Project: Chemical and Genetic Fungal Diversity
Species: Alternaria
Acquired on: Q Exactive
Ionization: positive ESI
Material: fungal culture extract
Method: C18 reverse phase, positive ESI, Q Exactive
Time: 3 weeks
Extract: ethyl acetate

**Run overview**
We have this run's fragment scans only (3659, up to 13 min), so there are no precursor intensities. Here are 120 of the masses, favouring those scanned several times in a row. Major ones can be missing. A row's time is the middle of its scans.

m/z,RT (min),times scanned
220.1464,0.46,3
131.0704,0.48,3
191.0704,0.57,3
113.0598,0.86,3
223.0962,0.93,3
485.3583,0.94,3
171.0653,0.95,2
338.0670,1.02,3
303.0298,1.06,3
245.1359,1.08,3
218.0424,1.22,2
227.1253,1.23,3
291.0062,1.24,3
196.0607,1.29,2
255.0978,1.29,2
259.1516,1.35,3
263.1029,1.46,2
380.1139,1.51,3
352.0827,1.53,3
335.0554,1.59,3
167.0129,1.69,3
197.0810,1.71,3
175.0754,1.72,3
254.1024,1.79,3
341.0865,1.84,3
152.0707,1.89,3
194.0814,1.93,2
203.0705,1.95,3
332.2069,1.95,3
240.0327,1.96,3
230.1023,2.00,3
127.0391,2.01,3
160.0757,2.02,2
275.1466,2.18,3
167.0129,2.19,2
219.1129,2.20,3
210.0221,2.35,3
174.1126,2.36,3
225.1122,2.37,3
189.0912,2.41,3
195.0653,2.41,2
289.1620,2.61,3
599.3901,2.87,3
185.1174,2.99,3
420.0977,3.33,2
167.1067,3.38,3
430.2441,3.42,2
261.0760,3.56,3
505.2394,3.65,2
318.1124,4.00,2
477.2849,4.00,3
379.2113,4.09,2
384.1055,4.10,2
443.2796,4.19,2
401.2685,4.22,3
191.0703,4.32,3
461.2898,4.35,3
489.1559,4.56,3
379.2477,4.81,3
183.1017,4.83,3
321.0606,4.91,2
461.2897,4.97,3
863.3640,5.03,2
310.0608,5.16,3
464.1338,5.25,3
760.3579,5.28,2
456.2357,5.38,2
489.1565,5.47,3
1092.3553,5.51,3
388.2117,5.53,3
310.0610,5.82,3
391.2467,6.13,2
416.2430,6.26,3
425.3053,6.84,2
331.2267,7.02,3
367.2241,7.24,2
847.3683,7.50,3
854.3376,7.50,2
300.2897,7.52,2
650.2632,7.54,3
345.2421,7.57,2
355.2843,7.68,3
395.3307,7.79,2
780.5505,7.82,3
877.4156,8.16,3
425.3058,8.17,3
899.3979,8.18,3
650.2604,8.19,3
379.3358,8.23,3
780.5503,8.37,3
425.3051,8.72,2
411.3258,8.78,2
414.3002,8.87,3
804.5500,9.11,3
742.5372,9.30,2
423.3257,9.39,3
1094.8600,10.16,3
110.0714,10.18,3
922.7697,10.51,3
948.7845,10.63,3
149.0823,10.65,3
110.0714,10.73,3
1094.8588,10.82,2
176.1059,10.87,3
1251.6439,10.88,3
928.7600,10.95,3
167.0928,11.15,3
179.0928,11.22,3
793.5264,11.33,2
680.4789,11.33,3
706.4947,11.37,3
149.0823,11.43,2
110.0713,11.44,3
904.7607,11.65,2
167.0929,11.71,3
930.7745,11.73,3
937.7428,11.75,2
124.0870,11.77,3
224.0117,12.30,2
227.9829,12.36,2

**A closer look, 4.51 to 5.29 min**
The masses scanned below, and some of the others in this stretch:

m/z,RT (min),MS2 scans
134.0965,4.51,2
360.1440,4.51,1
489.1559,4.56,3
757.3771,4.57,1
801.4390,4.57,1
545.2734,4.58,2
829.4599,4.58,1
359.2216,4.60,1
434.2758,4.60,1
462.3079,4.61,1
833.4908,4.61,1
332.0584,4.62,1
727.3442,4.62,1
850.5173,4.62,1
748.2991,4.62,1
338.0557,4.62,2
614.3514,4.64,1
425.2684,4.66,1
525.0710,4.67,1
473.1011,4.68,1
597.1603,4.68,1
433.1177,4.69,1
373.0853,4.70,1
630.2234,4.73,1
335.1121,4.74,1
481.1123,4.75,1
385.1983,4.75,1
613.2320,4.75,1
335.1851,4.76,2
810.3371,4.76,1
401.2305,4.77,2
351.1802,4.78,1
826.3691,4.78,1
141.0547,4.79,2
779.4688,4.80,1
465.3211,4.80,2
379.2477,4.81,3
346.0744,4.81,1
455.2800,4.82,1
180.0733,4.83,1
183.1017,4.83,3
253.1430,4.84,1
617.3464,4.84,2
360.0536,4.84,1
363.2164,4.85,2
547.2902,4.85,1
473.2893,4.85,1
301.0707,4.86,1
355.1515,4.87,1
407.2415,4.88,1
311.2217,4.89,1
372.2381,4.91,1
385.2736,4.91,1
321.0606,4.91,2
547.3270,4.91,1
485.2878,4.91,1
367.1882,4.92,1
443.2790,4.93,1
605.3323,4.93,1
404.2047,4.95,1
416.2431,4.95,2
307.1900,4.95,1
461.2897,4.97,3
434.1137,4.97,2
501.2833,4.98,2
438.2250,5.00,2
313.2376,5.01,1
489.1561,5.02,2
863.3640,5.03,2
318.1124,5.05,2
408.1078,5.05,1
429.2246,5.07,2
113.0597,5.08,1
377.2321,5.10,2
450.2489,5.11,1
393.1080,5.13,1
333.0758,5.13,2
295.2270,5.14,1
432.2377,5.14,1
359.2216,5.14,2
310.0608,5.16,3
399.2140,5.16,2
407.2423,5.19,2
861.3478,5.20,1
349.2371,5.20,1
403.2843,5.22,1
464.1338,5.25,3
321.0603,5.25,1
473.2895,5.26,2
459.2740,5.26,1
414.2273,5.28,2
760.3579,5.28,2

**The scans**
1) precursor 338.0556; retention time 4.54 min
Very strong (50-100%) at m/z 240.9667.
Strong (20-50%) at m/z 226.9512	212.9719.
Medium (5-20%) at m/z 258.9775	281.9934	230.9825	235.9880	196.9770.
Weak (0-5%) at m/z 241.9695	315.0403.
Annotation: Likely inorganic or metal-containing ion.

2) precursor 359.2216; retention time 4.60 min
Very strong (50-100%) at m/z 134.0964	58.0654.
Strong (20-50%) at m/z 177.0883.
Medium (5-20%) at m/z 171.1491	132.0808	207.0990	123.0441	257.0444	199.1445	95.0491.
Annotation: Composition C22H31O4+; not identified further. This scan alone may not settle the call. Much of the strong signal is not assigned to this ion.

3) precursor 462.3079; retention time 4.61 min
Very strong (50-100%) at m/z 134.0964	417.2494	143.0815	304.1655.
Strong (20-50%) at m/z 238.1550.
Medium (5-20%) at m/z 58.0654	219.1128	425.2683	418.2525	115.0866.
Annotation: Precursor loses C2H7N to 417.2494. Fragments with one fitting formula: 143.0815 C6H11N2O2+, 134.0964 C9H12N+, 115.0866 C5H11N2O+, 58.0654 C3H8N+. Ranked ion formulas (unconfirmed): C24H40N5O4+, score 0.12. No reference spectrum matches.

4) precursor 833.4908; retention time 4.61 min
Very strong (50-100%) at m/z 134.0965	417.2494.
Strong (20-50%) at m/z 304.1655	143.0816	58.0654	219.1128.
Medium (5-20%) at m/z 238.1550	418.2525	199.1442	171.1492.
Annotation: Ion formula probably C44H65N8O8+.
Peaks:
304.1655 C16H22N3O3+
238.1550 C12H20N3O2+
219.1128 C12H15N2O2+
199.1442 C10H19N2O2+
171.1492 C9H19N2O+
143.0816 C6H11N2O2+
134.0965 C9H12N+
58.0654 C3H8N+

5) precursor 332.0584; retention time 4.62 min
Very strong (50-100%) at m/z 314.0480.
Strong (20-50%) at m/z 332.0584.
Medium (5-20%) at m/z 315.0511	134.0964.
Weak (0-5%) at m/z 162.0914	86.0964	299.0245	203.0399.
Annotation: Ion formula probably C16H14NO5S+.
Candidates for C16H13NO5S [M+H]+, with the chance of each:
Altenusinoide B, COc1cc(O)c(C(=O)O)c(-c2cc(O)c3ncsc3c2C)c1, p=17%
Altenusinoide A, COc1cc(O)c(C(=O)O)c(-c2c(C)cc(O)c3ncsc23)c1, p=10%
not listed, p=73%
Peaks:
332.0584 C16H14NO5S+ precursor
314.0480 C16H12NO4S+ (H2O lost)

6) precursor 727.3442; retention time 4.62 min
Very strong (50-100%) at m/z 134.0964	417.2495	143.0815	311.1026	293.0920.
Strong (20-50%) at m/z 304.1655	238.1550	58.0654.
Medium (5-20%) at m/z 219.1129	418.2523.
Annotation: Fragments with one fitting formula: 143.0815 C6H11N2O2+, 134.0964 C9H12N+, 58.0654 C3H8N+. Formula: undetermined. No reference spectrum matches.

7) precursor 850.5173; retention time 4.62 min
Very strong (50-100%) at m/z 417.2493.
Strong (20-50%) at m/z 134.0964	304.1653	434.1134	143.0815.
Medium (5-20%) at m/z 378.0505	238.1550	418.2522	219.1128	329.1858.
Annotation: Likely formula C22H32N4O4 ([2M+NH4]+, ion C44H68N9O8+). This ion alone may not settle the call.
Peaks:
434.1134 C26H16N3O4+
329.1858 C19H25N2O3+
304.1653 C16H22N3O3+
238.1550 C12H20N3O2+
219.1128 C12H15N2O2+
143.0815 C6H11N2O2+
134.0964 C9H12N+

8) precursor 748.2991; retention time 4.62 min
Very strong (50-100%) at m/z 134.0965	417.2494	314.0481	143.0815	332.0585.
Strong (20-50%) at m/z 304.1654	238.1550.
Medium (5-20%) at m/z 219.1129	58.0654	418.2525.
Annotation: Fragments with one fitting formula: 143.0815 C6H11N2O2+, 134.0965 C9H12N+, 58.0654 C3H8N+. Formula: undetermined. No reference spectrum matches.

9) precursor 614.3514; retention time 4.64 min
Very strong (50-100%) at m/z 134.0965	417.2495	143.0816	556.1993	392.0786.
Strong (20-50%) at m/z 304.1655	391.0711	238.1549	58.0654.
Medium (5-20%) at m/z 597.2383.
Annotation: Fragments with one fitting formula: 143.0816 C6H11N2O2+, 134.0965 C9H12N+, 58.0654 C3H8N+. Formula: undetermined. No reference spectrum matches.

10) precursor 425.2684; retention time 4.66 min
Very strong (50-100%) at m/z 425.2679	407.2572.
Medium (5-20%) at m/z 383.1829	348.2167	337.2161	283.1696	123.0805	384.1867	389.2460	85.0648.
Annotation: Ion formula probably C27H37O4+. This scan alone may not settle the call.
Peaks:
425.2679 C27H37O4+ precursor
407.2572 C27H35O3+ (H2O lost)
337.2161 C23H29O2+ (C4H8O2 lost)
283.1696 C19H23O2+ (C8H14O2 lost)
123.0805 C8H11O+
85.0648 C5H9O+

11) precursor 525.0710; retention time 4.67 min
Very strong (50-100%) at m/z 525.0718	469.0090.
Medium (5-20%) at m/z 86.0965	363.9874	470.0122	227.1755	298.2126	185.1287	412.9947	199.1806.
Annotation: Precursor loses C4H8 to 469.0090. Fragments with one fitting formula: 86.0965 C5H12N+. Commonly read as 86.0965 (leucine or isoleucine immonium), though other structures fit. Formula: undetermined. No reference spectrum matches.

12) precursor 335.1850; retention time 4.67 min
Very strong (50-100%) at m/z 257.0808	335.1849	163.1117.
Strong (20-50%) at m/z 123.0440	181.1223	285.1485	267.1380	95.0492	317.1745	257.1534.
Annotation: Likely formula C19H26O5 ([M+H]+, ion C19H27O5+).
Peaks:
335.1849 C19H27O5+ precursor
317.1745 C19H25O4+ (H2O lost)
285.1485 C18H21O3+
267.1380 C18H19O2+
257.1534 C17H21O2+ (C2H6O3 lost)
181.1223 C11H17O2+ (C8H10O3 lost)
163.1117 C11H15O+ (C8H12O4 lost)
123.0440 C7H7O2+
95.0492 C6H7O+

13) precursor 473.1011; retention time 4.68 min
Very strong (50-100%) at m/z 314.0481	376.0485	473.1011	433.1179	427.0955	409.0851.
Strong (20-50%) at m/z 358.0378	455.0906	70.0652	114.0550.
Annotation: Likely formula C22H20N2O8S ([M+H]+, ion C22H21N2O8S+). This scan alone may not settle the call.
Peaks:
473.1011 C22H21N2O8S+ precursor
455.0906 C22H19N2O7S+ (H2O lost)
427.0955 C21H19N2O6S+ (CH2O2 lost)
409.0851 C21H17N2O5S+ (CH2O2 + H2O lost)
376.0485 C17H14NO7S+ (C5H7NO lost)
358.0378 C17H12NO6S+ (C5H9NO2 lost)
314.0481 C16H12NO4S+ (C6H9NO4 lost)
114.0550 C5H8NO2+
70.0652 C4H8N+

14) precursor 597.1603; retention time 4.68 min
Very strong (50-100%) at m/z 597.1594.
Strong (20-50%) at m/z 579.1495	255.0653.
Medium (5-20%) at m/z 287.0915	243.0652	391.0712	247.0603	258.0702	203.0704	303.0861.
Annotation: Likely formula C30H28O13 ([M+H]+, ion C30H29O13+).
Peaks:
597.1594 C30H29O13+ precursor
579.1495 C30H27O12+ (H2O lost)
303.0861 C16H15O6+
287.0915 C16H15O5+
255.0653 C15H11O4+
247.0603 C13H11O5+
243.0652 C14H11O4+
203.0704 C12H11O3+

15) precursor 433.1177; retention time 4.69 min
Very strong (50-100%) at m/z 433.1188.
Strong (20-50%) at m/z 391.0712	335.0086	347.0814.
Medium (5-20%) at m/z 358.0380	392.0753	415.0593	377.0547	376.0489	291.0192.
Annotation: Precursor loses C3H6 to 391.0712, C4H8 to 377.0547. Ranked ion formulas (unconfirmed): C19H21N4O6S+, score 0.21; C27H17N2O4+, score 0.09. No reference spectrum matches.

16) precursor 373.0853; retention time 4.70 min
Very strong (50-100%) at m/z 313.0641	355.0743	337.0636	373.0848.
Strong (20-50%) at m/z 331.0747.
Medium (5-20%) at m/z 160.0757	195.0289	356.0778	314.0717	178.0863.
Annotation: Ion formula probably C18H17N2O5S+.
Peaks:
373.0848 C18H17N2O5S+ precursor
355.0743 C18H15N2O4S+ (H2O lost)
337.0636 C18H13N2O3S+ (2 H2O lost)
331.0747 C16H15N2O4S+ (C2H2O lost)
313.0641 C16H13N2O3S+ (C2H4O2 lost)
195.0289 C9H7O5+ (C9H10N2S lost)
178.0863 C10H12NO2+ (C8H5NO3S lost)
160.0757 C10H10NO+

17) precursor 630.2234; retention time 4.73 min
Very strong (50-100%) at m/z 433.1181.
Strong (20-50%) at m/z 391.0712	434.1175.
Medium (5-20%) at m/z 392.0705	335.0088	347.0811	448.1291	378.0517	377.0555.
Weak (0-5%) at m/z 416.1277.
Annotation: Ranked ion formulas (unconfirmed): C37H32N3O7+, score 0.18. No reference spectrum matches.

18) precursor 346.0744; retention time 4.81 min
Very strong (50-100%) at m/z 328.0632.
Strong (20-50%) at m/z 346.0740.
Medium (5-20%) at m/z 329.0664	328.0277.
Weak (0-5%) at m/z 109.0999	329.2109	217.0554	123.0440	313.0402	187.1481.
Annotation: Precursor loses H2O to 328.0632. Ranked ion formulas (unconfirmed): C17H16NO5S+, score 0.81. Top candidate: [M+H]+ of C17H15NO5S. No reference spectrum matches.

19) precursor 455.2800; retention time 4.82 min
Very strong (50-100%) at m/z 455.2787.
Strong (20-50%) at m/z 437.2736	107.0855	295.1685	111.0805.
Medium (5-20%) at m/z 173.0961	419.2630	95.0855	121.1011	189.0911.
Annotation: Ion formula probably C28H39O5+.
Peaks:
455.2787 C28H39O5+ precursor
295.1685 C20H23O2+ (C8H16O3 lost)
189.0911 C12H13O2+
173.0961 C12H13O+
121.1011 C9H13+
111.0805 C7H11O+
107.0855 C8H11+
95.0855 C7H11+

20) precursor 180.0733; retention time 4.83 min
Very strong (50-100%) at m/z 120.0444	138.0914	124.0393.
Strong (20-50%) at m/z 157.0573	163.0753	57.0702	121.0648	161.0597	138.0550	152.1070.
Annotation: Fragments with one fitting formula: 57.0702 C4H9+. Formula: undetermined. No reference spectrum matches.

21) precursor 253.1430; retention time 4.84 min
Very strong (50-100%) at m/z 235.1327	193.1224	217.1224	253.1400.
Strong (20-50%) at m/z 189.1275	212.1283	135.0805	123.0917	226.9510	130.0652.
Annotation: Precursor loses H2O to 235.1327, 2 H2O to 217.1224, C2H4O2 to 193.1224, CH2O2 + H2O to 189.1275. Ranked ion formulas (unconfirmed): C14H21O4+, score 0.89. Top candidate: [M+H]+ of C14H20O4. Under C14H21O4+: assigned product ions: 235.1327 C14H19O3+, 217.1224 C14H17O2+, 193.1224 C12H17O2+, 189.1275 C13H17O+, 135.0805 C9H11O+. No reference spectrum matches. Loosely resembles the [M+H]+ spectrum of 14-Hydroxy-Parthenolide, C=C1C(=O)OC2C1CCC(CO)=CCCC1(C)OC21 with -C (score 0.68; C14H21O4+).

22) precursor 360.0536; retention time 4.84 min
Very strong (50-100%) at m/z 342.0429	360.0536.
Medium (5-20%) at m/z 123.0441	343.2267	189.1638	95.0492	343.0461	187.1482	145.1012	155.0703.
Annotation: Likely formula C17H13NO6S ([M+H]+, ion C17H14NO6S+).
Peaks:
360.0536 C17H14NO6S+ precursor
342.0429 C17H12NO5S+ (H2O lost)
123.0441 C7H7O2+
95.0492 C6H7O+

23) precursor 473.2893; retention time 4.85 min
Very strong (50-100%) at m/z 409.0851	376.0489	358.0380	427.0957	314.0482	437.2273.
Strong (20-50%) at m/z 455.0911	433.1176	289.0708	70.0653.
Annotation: Fragments with one fitting formula: 70.0653 C4H8N+. Commonly read as 70.0653 (proline immonium), though other structures fit. Formula: undetermined. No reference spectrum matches.

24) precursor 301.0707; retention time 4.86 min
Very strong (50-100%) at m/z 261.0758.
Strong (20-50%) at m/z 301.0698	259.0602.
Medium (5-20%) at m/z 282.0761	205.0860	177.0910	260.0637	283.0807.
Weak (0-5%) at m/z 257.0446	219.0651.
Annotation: Likely metal adduct ion.

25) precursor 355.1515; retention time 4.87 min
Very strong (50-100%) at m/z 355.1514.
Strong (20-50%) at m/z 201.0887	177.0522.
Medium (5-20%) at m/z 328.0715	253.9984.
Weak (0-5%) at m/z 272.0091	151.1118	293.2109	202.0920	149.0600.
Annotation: Likely formula C19H24O5 ([M+Na]+, ion C19H24NaO5+).
Peaks:
355.1514 C19H24NaO5+ precursor
201.0887 C11H14NaO2+ (C8H10O3 lost)
177.0522 C8H10NaO3+ (C11H14O2 lost)
151.1118 C10H15O+
149.0600 C9H9O2+

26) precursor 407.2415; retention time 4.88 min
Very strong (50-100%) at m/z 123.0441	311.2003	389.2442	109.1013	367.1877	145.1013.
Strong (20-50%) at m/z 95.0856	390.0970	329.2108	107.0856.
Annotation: Likely formula C23H34O6 ([M+H]+, ion C23H35O6+). This scan alone may not settle the call.
Peaks:
329.2108 C21H29O3+ (C2H6O3 lost)
311.2003 C21H27O2+
145.1013 C11H13+
123.0441 C7H7O2+
109.1013 C8H13+
107.0856 C8H11+
95.0856 C7H11+

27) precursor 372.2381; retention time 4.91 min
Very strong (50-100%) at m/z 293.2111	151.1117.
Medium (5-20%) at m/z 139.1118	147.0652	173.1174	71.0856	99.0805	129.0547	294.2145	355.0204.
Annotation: Ion formula probably C19H34NO6+.
Peaks:
293.2111 C18H29O3+ (CH5NO3 lost)
173.1174 C9H17O3+ (C10H17NO3 lost)
151.1117 C10H15O+
147.0652 C6H11O4+
139.1118 C9H15O+
129.0547 C6H9O3+
99.0805 C6H11O+
71.0856 C5H11+

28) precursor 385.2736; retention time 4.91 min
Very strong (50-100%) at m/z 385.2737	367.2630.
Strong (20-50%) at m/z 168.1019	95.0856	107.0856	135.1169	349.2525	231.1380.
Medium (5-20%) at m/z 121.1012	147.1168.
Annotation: [M+H-H2O]+ of C25H38O4; best candidate, uncertain: terpestacin, CC1=CCC2(C)C(=O)C(O)=C(C(C)CO)C2CC=C(C)C(O)CCC(C)=CCC1.
Candidates, with the chance of each:
terpestacin, CC1=CCC2(C)C(=O)C(O)=C(C(C)CO)C2CC=C(C)C(O)CCC(C)=CCC1 as [M+H-H2O]+, p=58%
C=C(C)C1CCC2(C)CCC3(C)CC4C(C(=O)C(O)C4C)C(C=O)=CCC3C12 as [M+H]+, p=3%
not listed, p=39%
Peaks:
385.2737 C25H37O3+ precursor
367.2630 C25H35O2+ (H2O lost)
349.2525 C25H33O+ (2 H2O lost)
231.1380 C15H19O2+ (C10H18O lost)
147.1168 C11H15+
135.1169 C10H15+
121.1012 C9H13+
107.0856 C8H11+
95.0856 C7H11+

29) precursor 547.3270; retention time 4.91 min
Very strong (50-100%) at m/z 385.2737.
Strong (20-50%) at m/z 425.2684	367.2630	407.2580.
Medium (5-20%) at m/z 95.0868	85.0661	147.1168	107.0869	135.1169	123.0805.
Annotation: Likely formula C31H46O8 ([M+H]+, ion C31H47O8+). This scan alone may not settle the call.
Peaks:
425.2684 C27H37O4+ (C4H10O4 lost)
385.2737 C25H37O3+ (C6H10O5 lost)
367.2630 C25H35O2+ (C6H12O6 lost)
147.1168 C11H15+
135.1169 C10H15+
123.0805 C8H11O+

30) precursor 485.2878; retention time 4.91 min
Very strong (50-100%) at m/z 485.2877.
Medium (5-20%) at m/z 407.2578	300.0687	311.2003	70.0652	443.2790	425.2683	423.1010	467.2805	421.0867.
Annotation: Fragments with one fitting formula: 70.0652 C4H8N+. Commonly read as 70.0652 (proline immonium), though other structures fit. Formula: undetermined. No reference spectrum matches.

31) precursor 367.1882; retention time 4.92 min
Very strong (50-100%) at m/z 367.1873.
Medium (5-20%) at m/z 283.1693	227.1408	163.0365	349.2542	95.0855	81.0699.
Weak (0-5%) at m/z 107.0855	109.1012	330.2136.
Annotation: Ion formula probably C21H28NaO4+.
Candidates for C21H28O4 [M+Na]+, with the chance of each:
21-hydroxypregn-4-ene-3,11,20-trione, CC12CCC(=O)C=C1CCC1C2C(=O)CC2(C)C(C(=O)CO)CCC12, p=11%
not listed, p=89%
Peaks:
367.1873 C21H28NaO4+ precursor
283.1693 C19H23O2+ (C2H5NaO2 lost)
227.1408 C14H20NaO+ (C7H8O3 lost)
163.0365 C7H8NaO3+
109.1012 C8H13+
107.0855 C8H11+
95.0855 C7H11+
81.0699 C6H9+

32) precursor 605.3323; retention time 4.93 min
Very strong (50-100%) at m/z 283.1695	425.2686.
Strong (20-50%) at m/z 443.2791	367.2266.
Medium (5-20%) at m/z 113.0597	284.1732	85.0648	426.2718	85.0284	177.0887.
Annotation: Likely formula C33H48O10 ([M+H]+, ion C33H49O10+). Class: Steroids and steroid derivatives.
Peaks:
443.2791 C27H39O5+ (C6H10O5 lost)
425.2686 C27H37O4+ (C6H12O6 lost)
367.2266 C24H31O3+
283.1695 C19H23O2+
113.0597 C6H9O2+
85.0648 C5H9O+
85.0284 C4H5O2+

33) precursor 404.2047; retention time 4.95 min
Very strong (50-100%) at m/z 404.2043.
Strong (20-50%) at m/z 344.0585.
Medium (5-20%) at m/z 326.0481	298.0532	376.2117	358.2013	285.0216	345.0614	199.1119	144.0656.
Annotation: Ion formula probably C20H31NNaO6+. This scan alone may not settle the call.

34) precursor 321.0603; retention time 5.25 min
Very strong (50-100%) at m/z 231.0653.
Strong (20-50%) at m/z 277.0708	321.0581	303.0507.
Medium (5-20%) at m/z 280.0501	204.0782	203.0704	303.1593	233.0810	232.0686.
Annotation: [M+H]+ of C15H12O8; a weak lead is alternarian acid, COc1cc(O)c(C(=O)O)c(-c2c(C)cc(C(=O)O)oc2=O)c1 or something close to it.
Candidates for C15H12O8 [M+H]+, with the chance of each:
alternarian acid, COc1cc(O)c(C(=O)O)c(-c2c(C)cc(C(=O)O)oc2=O)c1, p=10%
Alternatain B, COc1cc(O)c(C(=O)O)c(-c2cc(=O)oc(C(=O)O)c2C)c1, p=5%
not listed, p=85%
Peaks:
321.0581 C15H13O8+ precursor
303.0507 C15H11O7+ (H2O lost)
277.0708 C14H13O6+ (CO2 lost)
233.0810 C13H13O4+ (C2O4 lost)
231.0653 C13H11O4+ (C2H2O4 lost)
203.0704 C12H11O3+ (C3H2O5 lost)

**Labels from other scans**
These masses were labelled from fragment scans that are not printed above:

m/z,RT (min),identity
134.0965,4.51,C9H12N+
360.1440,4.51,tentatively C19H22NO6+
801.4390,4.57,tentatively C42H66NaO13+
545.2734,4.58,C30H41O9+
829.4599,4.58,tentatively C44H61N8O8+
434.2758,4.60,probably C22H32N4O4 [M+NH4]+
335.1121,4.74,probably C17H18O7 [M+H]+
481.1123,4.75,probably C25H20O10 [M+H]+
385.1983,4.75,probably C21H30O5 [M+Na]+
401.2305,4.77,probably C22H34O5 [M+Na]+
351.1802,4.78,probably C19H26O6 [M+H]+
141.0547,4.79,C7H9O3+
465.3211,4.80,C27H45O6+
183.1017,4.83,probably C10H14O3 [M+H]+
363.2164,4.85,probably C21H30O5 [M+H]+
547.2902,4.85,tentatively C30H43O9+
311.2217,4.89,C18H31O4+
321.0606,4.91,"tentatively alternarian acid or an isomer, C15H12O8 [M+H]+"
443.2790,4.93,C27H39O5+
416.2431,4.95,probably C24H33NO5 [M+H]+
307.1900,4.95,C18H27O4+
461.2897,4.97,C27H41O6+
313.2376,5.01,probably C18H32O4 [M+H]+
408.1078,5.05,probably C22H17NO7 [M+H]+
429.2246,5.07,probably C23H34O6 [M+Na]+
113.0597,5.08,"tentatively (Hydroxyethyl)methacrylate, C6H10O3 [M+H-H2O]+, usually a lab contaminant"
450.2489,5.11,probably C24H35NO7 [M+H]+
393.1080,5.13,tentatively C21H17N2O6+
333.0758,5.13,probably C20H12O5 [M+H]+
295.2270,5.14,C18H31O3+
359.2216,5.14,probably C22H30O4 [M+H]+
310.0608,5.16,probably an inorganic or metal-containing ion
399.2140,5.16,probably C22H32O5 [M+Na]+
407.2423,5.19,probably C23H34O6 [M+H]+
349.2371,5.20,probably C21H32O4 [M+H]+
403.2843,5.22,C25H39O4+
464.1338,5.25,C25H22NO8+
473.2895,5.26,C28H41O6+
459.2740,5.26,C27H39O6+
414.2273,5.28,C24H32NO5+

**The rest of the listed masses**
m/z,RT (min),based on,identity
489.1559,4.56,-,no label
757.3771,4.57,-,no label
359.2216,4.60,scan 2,probably C22H31O4+ (the spectrum may be mixed)
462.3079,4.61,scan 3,no label
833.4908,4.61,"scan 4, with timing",probably [2M+H]+ of the molecule that gives 434.2758 (C22H32N4O4)
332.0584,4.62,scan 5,tentatively C16H14NO5S+
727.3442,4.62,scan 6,no label
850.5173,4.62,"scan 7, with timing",probably [2M+NH4]+ of the molecule that gives 434.2758 (C22H32N4O4)
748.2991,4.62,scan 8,no label
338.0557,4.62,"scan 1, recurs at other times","probably an inorganic or metal-containing ion (perhaps background, or a peak's tail)"
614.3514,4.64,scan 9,no label
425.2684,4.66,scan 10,tentatively C27H37O4+
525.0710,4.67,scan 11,no label
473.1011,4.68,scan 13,probably C22H20N2O8S [M+H]+
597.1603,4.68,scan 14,probably C30H28O13 [M+H]+
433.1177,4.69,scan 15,no label
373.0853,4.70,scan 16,tentatively C18H17N2O5S+
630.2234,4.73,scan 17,no label
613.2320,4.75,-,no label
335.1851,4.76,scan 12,probably C19H26O5 [M+H]+
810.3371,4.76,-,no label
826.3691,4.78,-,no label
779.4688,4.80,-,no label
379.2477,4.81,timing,probably [M+H]+ of the molecule that gives 401.2305 (C22H34O5)
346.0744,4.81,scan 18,no label
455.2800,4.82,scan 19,tentatively C28H39O5+
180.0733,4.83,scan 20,no label
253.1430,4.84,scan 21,no label
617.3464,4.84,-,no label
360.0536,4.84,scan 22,probably C17H13NO6S [M+H]+
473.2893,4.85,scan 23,no label
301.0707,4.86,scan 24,probably a metal adduct ion
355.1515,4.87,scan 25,probably C19H24O5 [M+Na]+
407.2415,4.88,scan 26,probably C23H34O6 [M+H]+
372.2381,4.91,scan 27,tentatively C19H34NO6+
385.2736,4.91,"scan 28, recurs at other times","tentatively terpestacin, C25H38O4 [M+H-H2O]+ (perhaps background, or a peak's tail)"
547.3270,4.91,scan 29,probably C31H46O8 [M+H]+
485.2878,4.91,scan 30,no label
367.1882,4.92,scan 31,tentatively C21H28NaO4+
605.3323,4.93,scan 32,probably C33H48O10 [M+H]+
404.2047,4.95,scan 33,tentatively C20H31NNaO6+
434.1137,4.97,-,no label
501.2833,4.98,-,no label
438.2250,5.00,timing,probably [M+Na]+ of the molecule that gives 416.2431 (C24H33NO5)
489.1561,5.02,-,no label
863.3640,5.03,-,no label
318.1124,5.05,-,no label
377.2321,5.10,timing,probably [M+H]+ of the molecule that gives 399.2140 (C22H32O5)
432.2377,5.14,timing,probably [M+H-H2O]+ of the molecule that gives 450.2489 (C24H35NO7)
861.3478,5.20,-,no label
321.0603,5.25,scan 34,"tentatively alternarian acid or an isomer, C15H12O8 [M+H]+"
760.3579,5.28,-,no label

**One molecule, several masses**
- At 4.60 min, 3 masses probably come from one molecule, C22H32N4O4: 434.2758 [M+NH4]+, 833.4908 [2M+H]+ and 850.5173 [2M+NH4]+.
- At 4.77 min, 2 masses probably come from one molecule, C22H34O5: 401.2305 [M+Na]+ and 379.2477 [M+H]+.
- At 4.95 min, 2 masses probably come from one molecule, C24H33NO5: 416.2431 [M+H]+ and 438.2250 [M+Na]+.
- At 5.11 min, 2 masses probably come from one molecule, C24H35NO7: 450.2489 [M+H]+ and 432.2377 [M+H-H2O]+.
- At 5.16 min, 2 masses probably come from one molecule, C22H32O5: 399.2140 [M+Na]+ and 377.2321 [M+H]+.